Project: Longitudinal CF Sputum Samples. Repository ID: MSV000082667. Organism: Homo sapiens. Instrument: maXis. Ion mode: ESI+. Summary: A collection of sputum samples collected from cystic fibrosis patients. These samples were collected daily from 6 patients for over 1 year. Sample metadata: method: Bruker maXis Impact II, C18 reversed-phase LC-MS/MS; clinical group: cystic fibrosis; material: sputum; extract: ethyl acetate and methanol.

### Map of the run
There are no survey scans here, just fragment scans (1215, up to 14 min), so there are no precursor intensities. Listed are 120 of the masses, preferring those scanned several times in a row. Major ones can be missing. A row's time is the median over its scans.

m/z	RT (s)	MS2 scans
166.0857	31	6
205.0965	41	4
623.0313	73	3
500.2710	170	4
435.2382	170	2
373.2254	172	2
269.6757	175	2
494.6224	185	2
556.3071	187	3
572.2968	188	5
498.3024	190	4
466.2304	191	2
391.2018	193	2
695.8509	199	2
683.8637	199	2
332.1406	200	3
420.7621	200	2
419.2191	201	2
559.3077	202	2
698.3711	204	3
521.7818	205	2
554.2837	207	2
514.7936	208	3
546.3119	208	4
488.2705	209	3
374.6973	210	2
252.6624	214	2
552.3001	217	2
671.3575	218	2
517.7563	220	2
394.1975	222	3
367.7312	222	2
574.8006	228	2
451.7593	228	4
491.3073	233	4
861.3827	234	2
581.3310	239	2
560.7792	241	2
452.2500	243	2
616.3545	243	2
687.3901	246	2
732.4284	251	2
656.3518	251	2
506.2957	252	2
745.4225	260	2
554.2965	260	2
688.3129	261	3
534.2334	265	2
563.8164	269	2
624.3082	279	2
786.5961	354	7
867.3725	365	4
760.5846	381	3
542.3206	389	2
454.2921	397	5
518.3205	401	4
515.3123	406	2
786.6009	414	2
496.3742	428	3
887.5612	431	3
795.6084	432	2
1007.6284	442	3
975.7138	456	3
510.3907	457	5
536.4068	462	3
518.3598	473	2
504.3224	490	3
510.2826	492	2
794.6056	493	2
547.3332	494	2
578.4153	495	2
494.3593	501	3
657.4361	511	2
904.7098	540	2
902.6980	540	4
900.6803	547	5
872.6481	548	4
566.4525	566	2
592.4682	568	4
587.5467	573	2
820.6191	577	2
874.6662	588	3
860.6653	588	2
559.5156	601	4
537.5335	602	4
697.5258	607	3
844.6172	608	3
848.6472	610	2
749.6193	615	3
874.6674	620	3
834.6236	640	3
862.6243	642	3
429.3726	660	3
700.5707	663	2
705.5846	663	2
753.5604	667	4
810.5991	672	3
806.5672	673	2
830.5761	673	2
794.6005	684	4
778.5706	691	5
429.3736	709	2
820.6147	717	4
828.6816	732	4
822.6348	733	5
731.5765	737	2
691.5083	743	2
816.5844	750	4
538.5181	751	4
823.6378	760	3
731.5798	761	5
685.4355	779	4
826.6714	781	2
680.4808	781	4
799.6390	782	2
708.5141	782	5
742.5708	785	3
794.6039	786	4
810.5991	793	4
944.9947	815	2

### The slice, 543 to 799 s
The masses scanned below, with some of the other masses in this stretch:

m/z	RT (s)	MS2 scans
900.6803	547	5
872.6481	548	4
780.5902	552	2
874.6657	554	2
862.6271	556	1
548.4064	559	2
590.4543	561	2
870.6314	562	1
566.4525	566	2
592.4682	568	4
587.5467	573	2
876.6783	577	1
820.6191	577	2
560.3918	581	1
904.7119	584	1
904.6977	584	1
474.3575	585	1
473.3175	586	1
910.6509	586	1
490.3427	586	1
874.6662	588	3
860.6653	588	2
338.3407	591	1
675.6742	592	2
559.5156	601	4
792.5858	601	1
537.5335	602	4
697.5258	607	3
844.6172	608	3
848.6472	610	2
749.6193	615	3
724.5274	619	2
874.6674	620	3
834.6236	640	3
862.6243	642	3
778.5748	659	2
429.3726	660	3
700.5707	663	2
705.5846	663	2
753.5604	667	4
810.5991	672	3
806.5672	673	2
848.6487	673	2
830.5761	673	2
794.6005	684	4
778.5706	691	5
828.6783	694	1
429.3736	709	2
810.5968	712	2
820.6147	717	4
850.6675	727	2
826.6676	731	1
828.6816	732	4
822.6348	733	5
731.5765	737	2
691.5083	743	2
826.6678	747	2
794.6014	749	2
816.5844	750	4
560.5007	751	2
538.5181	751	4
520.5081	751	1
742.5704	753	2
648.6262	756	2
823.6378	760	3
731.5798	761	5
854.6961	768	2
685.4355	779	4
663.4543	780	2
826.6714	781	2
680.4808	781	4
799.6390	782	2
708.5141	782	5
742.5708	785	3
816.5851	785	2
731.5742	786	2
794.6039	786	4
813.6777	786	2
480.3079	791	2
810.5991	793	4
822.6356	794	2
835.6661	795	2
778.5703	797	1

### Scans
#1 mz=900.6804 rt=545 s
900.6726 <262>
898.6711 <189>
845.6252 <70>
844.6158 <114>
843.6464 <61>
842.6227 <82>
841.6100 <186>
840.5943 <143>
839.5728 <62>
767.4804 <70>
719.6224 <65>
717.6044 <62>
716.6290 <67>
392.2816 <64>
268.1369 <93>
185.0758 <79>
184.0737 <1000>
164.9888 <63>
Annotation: Best ion formula, uncertain: C54H95NO7P+. This scan alone may not settle the call.

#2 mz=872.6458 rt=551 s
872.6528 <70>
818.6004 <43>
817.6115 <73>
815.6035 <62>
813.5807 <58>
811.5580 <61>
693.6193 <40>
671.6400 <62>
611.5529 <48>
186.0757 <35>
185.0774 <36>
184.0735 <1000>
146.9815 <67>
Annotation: Best ion formula, uncertain: C52H91NO7P+. This scan alone may not settle the call. (p = 0.68).
Peak formulas, by exact mass:
  872.6528 = precursor
  818.6004 = C48H85NO7P+ (C4H6 lost)

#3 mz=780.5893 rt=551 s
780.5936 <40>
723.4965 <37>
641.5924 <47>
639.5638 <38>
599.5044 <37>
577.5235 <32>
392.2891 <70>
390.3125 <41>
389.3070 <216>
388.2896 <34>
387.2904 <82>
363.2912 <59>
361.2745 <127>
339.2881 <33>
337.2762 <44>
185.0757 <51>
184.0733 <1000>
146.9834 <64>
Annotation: Best ion formula, uncertain: C45H83NO7P+.
Peak formulas, by exact mass:
  780.5936 = precursor
  392.2891 = C20H43NO4P+
  389.3070 = C28H39N+•
  146.9834 = C4H4O4P+

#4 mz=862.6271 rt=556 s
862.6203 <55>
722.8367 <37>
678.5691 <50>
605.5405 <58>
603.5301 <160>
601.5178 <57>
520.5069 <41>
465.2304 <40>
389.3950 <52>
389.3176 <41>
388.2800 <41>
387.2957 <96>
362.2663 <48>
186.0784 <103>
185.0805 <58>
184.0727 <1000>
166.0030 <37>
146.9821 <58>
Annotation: Tentatively the lipid PC 42:6 (C50H88NO8P, [M+H]+). (p = 0.58).
Peak formulas, by exact mass:
  603.5301 = C39H71O4+
  601.5178 = C39H69O4+
  520.5069 = C34H66NO2+
  362.2663 = C22H36NO3+
  185.0805 = C9H13O4+

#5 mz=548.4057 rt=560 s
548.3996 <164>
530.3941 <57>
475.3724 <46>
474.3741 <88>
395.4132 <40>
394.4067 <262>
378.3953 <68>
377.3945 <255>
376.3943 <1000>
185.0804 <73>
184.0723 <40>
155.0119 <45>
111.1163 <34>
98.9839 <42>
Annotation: Best ion formula, uncertain: C29H59NO6P+.

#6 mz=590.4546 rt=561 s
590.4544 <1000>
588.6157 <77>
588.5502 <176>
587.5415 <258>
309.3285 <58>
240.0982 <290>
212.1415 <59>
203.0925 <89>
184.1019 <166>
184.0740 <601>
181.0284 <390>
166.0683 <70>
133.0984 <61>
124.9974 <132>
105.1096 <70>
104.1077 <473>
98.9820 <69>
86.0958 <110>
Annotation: Best ion formula, uncertain: C32H65NO6P+. This scan alone may not settle the call.

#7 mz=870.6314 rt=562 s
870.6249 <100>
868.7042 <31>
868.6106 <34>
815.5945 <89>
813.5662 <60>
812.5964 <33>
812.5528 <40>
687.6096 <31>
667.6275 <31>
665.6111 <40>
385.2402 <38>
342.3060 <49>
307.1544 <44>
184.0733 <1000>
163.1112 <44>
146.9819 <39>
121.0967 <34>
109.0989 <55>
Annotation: Best ion formula, uncertain: C50H90NNaO7P+. Another ion of the same compound would help confirm this. (p = 0.58).
Peak formulas, by exact mass:
  870.6249 = precursor
  815.5945 = C49H84O7P+
  163.1112 = C11H15O+

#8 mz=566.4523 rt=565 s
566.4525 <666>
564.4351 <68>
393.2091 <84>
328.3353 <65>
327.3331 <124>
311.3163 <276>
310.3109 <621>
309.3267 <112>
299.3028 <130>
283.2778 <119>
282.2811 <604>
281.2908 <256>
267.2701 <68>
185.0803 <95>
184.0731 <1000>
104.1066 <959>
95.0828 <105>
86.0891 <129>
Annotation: Probably LPC O-22:0, C30H64NO6P, as [M+H]+. (p = 0.73).
Peak formulas, by exact mass:
  566.4525 = precursor
  104.1066 = C5H14NO+

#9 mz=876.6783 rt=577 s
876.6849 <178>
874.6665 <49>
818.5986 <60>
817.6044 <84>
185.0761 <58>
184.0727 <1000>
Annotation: Likely formula C52H94NO7P ([M+H]+, ion C52H95NO7P+). (p = 0.86).
Peak formulas, by exact mass:
  876.6849 = precursor
  818.5986 = C48H85NO7P+ (C4H10 lost)
  817.6044 = C49H86O7P+ (C3H9N lost)

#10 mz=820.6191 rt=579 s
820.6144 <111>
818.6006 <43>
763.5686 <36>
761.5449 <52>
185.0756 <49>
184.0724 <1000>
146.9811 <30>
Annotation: Likely formula C48H86NO7P ([M+H]+, ion C48H87NO7P+). (p = 0.88). Likely class: Glycerophospholipids. This scan alone may not settle the call.
Peak formulas, by exact mass:
  820.6144 = precursor
  761.5449 = C45H78O7P+ (C3H9N lost)

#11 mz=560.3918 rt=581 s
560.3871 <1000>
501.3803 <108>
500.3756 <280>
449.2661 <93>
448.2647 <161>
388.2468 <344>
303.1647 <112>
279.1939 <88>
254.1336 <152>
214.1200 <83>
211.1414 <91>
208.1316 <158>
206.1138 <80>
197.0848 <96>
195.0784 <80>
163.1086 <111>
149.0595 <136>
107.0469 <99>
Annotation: Best ion formula, uncertain: C31H55NNaO6+. (p = 0.87). Likely class: Fatty Acyls. This scan alone may not settle the call.
Peak formulas, by exact mass:
  560.3871 = precursor
  448.2647 = C23H39NNaO6+
  279.1939 = C17H27O3+
  254.1336 = C11H21NNaO4+
  214.1200 = C12H17NNaO+
  208.1316 = C12H18NO2+
  206.1138 = C10H17NNaO2+
  195.0784 = C14H11O+
  163.1086 = C9H16NaO+
  149.0595 = C9H9O2+
  107.0469 = C5H8NaO+

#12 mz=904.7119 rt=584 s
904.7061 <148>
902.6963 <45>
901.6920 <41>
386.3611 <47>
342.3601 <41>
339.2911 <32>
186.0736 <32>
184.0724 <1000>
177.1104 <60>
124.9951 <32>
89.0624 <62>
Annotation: Likely formula C54H98NO7P ([M+H]+, ion C54H99NO7P+). (p = 0.84). Likely class: Glycerophospholipids.
Peak formulas, by exact mass:
  904.7061 = precursor
  386.3611 = C23H48NO3+

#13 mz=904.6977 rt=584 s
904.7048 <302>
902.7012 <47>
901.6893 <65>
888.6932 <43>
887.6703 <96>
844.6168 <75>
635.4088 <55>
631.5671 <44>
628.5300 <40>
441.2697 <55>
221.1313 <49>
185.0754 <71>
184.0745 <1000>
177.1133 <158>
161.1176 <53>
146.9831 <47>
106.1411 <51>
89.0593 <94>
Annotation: Tentatively the lipid PC 42:1;O2 (C50H98NO10P, [M+H]+). (p = 0.58).
Peak formulas, by exact mass:
  887.6703 = C50H96O10P+ (NH3 lost)
  221.1313 = C17H17+
  146.9831 = C4H4O4P+

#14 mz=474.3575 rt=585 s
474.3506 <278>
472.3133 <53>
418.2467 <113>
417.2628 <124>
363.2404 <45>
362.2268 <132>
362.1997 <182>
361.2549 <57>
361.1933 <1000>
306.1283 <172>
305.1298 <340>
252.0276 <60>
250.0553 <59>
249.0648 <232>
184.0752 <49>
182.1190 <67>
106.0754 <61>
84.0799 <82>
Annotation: Best ion formula, uncertain: C29H48NO4+. This scan alone may not settle the call. Some main peaks are unassigned, so the spectrum may be mixed.

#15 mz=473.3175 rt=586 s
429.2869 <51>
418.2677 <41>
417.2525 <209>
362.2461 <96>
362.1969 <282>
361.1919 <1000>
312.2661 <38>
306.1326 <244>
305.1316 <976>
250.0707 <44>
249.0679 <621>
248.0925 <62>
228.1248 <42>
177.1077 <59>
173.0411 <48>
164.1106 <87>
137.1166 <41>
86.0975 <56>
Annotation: Best ion formula, uncertain: C29H46O3P+. This scan alone may not settle the call.

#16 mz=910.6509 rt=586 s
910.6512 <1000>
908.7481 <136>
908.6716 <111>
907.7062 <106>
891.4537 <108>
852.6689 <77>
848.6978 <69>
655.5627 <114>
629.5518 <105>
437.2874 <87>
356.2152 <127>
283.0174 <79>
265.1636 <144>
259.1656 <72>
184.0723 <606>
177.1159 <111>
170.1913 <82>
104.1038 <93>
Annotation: Tentatively the lipid PS 45:4 (C51H92NO10P, [M+H]+).

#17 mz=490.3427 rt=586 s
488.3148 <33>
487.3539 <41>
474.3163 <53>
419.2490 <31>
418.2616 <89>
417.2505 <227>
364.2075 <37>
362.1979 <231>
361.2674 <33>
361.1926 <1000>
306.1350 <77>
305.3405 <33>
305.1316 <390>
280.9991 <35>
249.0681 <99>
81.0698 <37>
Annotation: Best ion formula, uncertain: C29H49NO3P+. (p = 0.76). Likely class: Benzene and substituted derivatives. This scan alone may not settle the call.
Possible structures for C29H45O3P [M+NH4]+ (probability):
  0.29 bis(2,4-ditert-butylphenyl) methyl phosphite, COP(Oc1ccc(C(C)(C)C)cc1C(C)(C)C)Oc1ccc(C(C)(C)C)cc1C(C)(C)C
  0.08 CC(C)(C)c1ccc(OP(C)(=O)Oc2ccc(C(C)(C)C)cc2C(C)(C)C)c(C(C)(C)C)c1
  0.63 something else
Peak formulas, by exact mass:
  361.1926 = C21H30O3P+

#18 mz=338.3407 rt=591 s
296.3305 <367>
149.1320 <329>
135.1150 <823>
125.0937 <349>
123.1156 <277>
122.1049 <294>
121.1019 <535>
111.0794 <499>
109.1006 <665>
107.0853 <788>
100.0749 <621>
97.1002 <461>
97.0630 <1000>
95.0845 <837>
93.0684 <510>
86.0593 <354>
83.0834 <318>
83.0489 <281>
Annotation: Ion formula C22H44NO+; adduct and structure open.

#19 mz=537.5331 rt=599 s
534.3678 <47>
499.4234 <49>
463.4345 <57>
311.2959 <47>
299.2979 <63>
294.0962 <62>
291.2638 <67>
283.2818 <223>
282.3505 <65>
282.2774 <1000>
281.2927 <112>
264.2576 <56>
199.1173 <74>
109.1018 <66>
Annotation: Tentatively N-[2-(hexadecanoylamino)ethyl]hexadecanamide, CCCCCCCCCCCCCCCC(=O)NCCNC(=O)CCCCCCCCCCCCCCC or a related isomer (C34H68N2O2, [M+H]+). This scan alone may not settle the call. (p = 0.70).
Peak formulas, by exact mass:
  282.2774 = C18H36NO+
  281.2927 = C18H37N2+

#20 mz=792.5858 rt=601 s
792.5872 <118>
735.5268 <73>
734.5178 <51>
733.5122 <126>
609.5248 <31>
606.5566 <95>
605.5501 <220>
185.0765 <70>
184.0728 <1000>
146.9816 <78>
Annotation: Best ion formula, uncertain: C46H83NO7P+. This scan alone may not settle the call. (p = 0.51).
Peak formulas, by exact mass:
  792.5872 = precursor
  735.5268 = C43H76O7P+ (C3H7N lost)
  733.5122 = C43H74O7P+ (C3H9N lost)

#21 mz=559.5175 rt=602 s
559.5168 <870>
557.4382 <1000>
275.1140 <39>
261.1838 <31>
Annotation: Elutes with scan 19, and together they fit one molecule, C34H68N2O2, as [M+H]+ there and [M+Na]+ here. The ion is then C34H68N2NaO2+.

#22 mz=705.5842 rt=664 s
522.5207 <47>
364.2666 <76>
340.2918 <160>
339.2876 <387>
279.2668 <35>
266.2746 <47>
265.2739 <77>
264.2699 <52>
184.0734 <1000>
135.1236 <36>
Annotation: Tentatively the lipid SM 34:0;O2 (C39H81N2O6P, [M+H]+). This scan alone may not settle the call. (p = 0.54).
Peak formulas, by exact mass:
  522.5207 = C34H68NO2+
  339.2876 = C21H39O3+

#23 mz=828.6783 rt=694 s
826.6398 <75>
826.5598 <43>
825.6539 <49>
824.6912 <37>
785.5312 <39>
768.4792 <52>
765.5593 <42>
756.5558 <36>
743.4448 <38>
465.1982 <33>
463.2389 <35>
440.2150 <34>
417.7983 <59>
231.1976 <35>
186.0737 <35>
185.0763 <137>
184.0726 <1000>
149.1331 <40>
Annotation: Level 3: PC O-40:2 | C48H94NO7P | [M+H]+.

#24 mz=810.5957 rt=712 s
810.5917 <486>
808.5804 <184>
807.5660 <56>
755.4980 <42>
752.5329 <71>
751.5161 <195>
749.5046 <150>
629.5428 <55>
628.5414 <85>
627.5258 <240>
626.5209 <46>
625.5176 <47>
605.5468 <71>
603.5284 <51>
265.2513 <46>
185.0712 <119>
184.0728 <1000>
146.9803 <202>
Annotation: Ion formula C44H86NNaO8P+; adduct and structure open. (p = 0.95). Likely class: Glycerophospholipids.
Peak formulas, by exact mass:
  810.5917 = precursor
  625.5176 = C41H69O4+
  265.2513 = C18H33O+
  146.9803 = C2H5NaO4P+

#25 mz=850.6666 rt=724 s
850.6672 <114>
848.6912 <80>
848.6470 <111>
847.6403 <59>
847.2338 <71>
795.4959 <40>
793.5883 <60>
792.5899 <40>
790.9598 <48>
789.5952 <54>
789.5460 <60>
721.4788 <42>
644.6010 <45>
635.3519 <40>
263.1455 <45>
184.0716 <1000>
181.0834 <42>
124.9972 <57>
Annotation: ether phosphatidylcholine; PC O-42:5; C50H92NO7P; [M+H]+. Sum composition; the individual chains are not resolved.
Peak formulas, by exact mass:
  850.6672 = precursor
  792.5899 = C46H83NO7P+ (C4H10 lost)

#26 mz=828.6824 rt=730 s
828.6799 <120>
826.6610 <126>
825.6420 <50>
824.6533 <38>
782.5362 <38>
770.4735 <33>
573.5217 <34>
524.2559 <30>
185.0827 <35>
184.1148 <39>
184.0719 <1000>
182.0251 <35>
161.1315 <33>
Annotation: ether phosphatidylcholine; PC O-40:2; C48H94NO7P; [M+H]+. Sum composition; the individual chains are not resolved.

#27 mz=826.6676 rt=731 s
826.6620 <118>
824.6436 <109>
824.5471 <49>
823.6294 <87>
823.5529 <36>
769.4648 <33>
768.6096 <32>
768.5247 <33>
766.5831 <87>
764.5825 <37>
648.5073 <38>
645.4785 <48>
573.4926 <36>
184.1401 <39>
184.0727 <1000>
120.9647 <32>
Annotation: ether phosphatidylcholine; PC O-40:3; C48H92NO7P; [M+H]+. Only the total of carbons and double bonds is known.
Peak formulas, by exact mass:
  826.6620 = precursor
  645.4785 = C36H70O7P+

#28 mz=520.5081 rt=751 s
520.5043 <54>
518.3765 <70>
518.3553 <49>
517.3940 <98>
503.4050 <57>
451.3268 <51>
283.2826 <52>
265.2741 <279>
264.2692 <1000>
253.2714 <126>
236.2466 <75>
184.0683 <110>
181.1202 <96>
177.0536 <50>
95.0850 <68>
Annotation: The fragments point to ceramide: Cer 18:1;O2/16:0, C34H67NO3, [M+H-H2O]+. Double-bond positions are not determined.
Peak formulas, by exact mass:
  520.5043 = precursor
  95.0850 = C7H11+

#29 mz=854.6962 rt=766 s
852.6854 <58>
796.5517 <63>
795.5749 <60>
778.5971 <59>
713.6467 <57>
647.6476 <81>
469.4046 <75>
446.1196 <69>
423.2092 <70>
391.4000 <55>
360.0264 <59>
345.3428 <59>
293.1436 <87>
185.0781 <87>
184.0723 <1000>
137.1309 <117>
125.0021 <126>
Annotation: Lipid: PC O-42:3 (C50H96NO7P, [M+H]+). Only the total of carbons and double bonds is known.
Peak formulas, by exact mass:
  647.6476 = C47H83+
  469.4046 = C32H53O2+
  137.1309 = C10H17+

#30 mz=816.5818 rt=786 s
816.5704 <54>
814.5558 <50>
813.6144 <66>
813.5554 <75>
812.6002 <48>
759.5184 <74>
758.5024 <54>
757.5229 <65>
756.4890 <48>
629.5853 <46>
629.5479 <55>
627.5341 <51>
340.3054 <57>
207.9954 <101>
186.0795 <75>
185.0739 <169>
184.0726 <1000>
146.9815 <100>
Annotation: Best ion formula, uncertain: C46H84NNaO7P+. This scan alone may not settle the call. (p = 0.70).
Peak formulas, by exact mass:
  758.5024 = C42H74NNaO7P+ (C4H10 lost)
  629.5853 = C42H77O3+
  146.9815 = C2H5NaO4P+

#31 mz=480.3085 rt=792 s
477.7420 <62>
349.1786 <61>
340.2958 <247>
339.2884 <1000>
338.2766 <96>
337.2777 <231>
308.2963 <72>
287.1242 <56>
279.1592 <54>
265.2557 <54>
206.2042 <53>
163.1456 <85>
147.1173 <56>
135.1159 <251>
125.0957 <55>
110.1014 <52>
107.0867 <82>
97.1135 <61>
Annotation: Lipid: LPE 18:1 (C23H46NO7P, [M+H]+). Double-bond position and branching are not determined.
Peak formulas, by exact mass:
  339.2884 = C21H39O3+
  287.1242 = C10H24O7P+
  135.1159 = C10H15+
  125.0957 = C8H13O+

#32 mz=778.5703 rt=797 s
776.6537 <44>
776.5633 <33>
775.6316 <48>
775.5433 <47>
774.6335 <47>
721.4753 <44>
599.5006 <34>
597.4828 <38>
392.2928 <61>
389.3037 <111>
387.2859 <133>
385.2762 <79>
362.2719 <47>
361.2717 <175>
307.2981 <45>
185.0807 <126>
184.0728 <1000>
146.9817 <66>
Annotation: Likely formula C45H80NO7P ([M+H]+, ion C45H81NO7P+). (p = 0.93). Likely class: Glycerophospholipids.
Peak formulas, by exact mass:
  389.3037 = C25H41O3+
  387.2859 = C25H39O3+
  361.2717 = C23H37O3+
  307.2981 = C21H39O+
  185.0807 = C9H13O4+

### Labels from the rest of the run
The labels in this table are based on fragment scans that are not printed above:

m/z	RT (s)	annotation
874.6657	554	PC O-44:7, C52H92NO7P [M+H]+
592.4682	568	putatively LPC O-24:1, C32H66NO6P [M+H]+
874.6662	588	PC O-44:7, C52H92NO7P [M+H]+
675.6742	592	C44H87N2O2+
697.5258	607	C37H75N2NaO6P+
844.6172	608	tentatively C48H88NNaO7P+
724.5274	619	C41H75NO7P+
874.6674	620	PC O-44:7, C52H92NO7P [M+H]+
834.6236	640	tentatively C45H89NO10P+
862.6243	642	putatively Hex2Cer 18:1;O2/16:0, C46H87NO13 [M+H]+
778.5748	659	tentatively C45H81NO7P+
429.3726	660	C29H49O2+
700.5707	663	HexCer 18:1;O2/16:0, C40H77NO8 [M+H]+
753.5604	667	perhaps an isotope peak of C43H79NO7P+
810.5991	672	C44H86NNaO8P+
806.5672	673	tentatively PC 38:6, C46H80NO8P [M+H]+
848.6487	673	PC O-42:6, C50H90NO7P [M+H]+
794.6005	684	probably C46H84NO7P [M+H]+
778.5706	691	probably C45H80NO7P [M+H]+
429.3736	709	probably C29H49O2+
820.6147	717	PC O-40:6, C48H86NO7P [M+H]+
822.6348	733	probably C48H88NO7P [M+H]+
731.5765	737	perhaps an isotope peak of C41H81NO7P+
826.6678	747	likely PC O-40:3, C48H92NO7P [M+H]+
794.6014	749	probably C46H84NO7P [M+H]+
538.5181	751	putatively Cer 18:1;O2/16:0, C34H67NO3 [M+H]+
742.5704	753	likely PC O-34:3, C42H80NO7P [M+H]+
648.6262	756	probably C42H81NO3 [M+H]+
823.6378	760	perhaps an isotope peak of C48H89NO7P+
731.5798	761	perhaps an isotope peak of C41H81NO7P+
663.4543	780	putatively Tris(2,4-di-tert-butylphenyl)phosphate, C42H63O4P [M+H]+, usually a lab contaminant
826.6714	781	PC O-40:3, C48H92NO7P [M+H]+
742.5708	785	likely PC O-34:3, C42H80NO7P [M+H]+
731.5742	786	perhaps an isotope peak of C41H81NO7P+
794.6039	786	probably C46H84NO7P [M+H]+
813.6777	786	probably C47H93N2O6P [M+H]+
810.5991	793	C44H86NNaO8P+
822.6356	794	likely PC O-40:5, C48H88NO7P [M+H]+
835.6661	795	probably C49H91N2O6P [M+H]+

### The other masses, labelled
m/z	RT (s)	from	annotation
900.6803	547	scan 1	tentatively C54H95NO7P+
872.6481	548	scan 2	tentatively C52H91NO7P+
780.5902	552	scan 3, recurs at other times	tentatively C45H83NO7P+ (perhaps background, or a peak's tail)
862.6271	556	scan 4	tentatively PC 42:6, C50H88NO8P [M+H]+
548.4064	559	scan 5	tentatively C29H59NO6P+
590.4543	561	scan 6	tentatively C32H65NO6P+
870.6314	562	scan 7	tentatively C50H90NNaO7P+
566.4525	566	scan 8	likely LPC O-22:0, C30H64NO6P [M+H]+
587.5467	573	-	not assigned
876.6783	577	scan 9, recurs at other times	probably C52H94NO7P [M+H]+ (perhaps background, or a peak's tail)
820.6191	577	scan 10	probably C48H86NO7P [M+H]+
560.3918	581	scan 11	tentatively C31H55NNaO6+
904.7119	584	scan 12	probably C54H98NO7P [M+H]+
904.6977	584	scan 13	tentatively PC 42:1;O2, C50H98NO10P [M+H]+
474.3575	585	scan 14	tentatively C29H48NO4+ (the spectrum may be mixed)
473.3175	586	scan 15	tentatively C29H46O3P+
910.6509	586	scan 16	tentatively PS 45:4, C51H92NO10P [M+H]+
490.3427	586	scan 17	tentatively C29H49NO3P+
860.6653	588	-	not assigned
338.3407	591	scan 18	probably C22H44NO+
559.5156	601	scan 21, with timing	probably [M+Na]+ of the molecule that gives 537.5335 (tentatively N-[2-(hexadecanoylamino)ethyl]hexadecanamide or an isomer), usually a lab contaminant
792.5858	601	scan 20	tentatively C46H83NO7P+
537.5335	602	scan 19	tentatively N-[2-(hexadecanoylamino)ethyl]hexadecanamide or an isomer, C34H68N2O2 [M+H]+, usually a lab contaminant
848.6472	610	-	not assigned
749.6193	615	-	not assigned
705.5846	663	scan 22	tentatively SM 34:0;O2, C39H81N2O6P [M+H]+
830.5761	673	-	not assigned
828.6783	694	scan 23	PC O-40:2, C48H94NO7P [M+H]+
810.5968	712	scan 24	C44H86NNaO8P+
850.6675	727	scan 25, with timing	PC O-42:5, C50H92NO7P [M+H]+, though it may just be [M+Na]+ of the molecule that gives 828.6816 (PC O-40:2)
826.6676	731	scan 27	PC O-40:3, C48H92NO7P [M+H]+
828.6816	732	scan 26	PC O-40:2, C48H94NO7P [M+H]+
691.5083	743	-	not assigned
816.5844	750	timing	probably [M+Na]+ of the molecule that gives 794.6014 (C46H84NO7P)
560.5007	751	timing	probably [M+Na]+ of the molecule that gives 538.5181 (putatively Cer 18:1;O2/16:0)
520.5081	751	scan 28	Cer 18:1;O2/16:0, C34H67NO3 [M+H-H2O]+
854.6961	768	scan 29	PC O-42:3, C50H96NO7P [M+H]+
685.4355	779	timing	probably [M+Na]+ of the molecule that gives 663.4543 (putatively Tris(2,4-di-tert-butylphenyl)phosphate), usually a lab contaminant
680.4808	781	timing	probably [M+NH4]+ of the molecule that gives 663.4543 (putatively Tris(2,4-di-tert-butylphenyl)phosphate), usually a lab contaminant
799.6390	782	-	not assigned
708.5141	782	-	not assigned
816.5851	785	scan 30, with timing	probably [M+Na]+ of the molecule that gives 794.6039 (C46H84NO7P)
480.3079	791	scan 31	LPE 18:1, C23H46NO7P [M+H]+
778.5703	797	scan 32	probably C45H80NO7P [M+H]+

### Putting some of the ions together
- At 602 s, 2 masses probably come from one molecule, tentatively N-[2-(hexadecanoylamino)ethyl]hexadecanamide or an isomer (C34H68N2O2), usually a lab contaminant: 537.5335 [M+H]+ and 559.5156 [M+Na]+.
- At 749 s, 2 masses probably come from one molecule, C46H84NO7P: 794.6014 [M+H]+ and 816.5844 [M+Na]+.
- At 751 s, 2 masses probably come from one molecule, putatively Cer 18:1;O2/16:0 (C34H67NO3): 538.5181 [M+H]+ and 560.5007 [M+Na]+.
- At 780 s, 3 masses probably come from one molecule, putatively Tris(2,4-di-tert-butylphenyl)phosphate (C42H63O4P), usually a lab contaminant: 663.4543 [M+H]+, 685.4355 [M+Na]+ and 680.4808 [M+NH4]+.
- At 786 s, 2 masses probably come from one molecule, C46H84NO7P: 794.6039 [M+H]+ and 816.5851 [M+Na]+.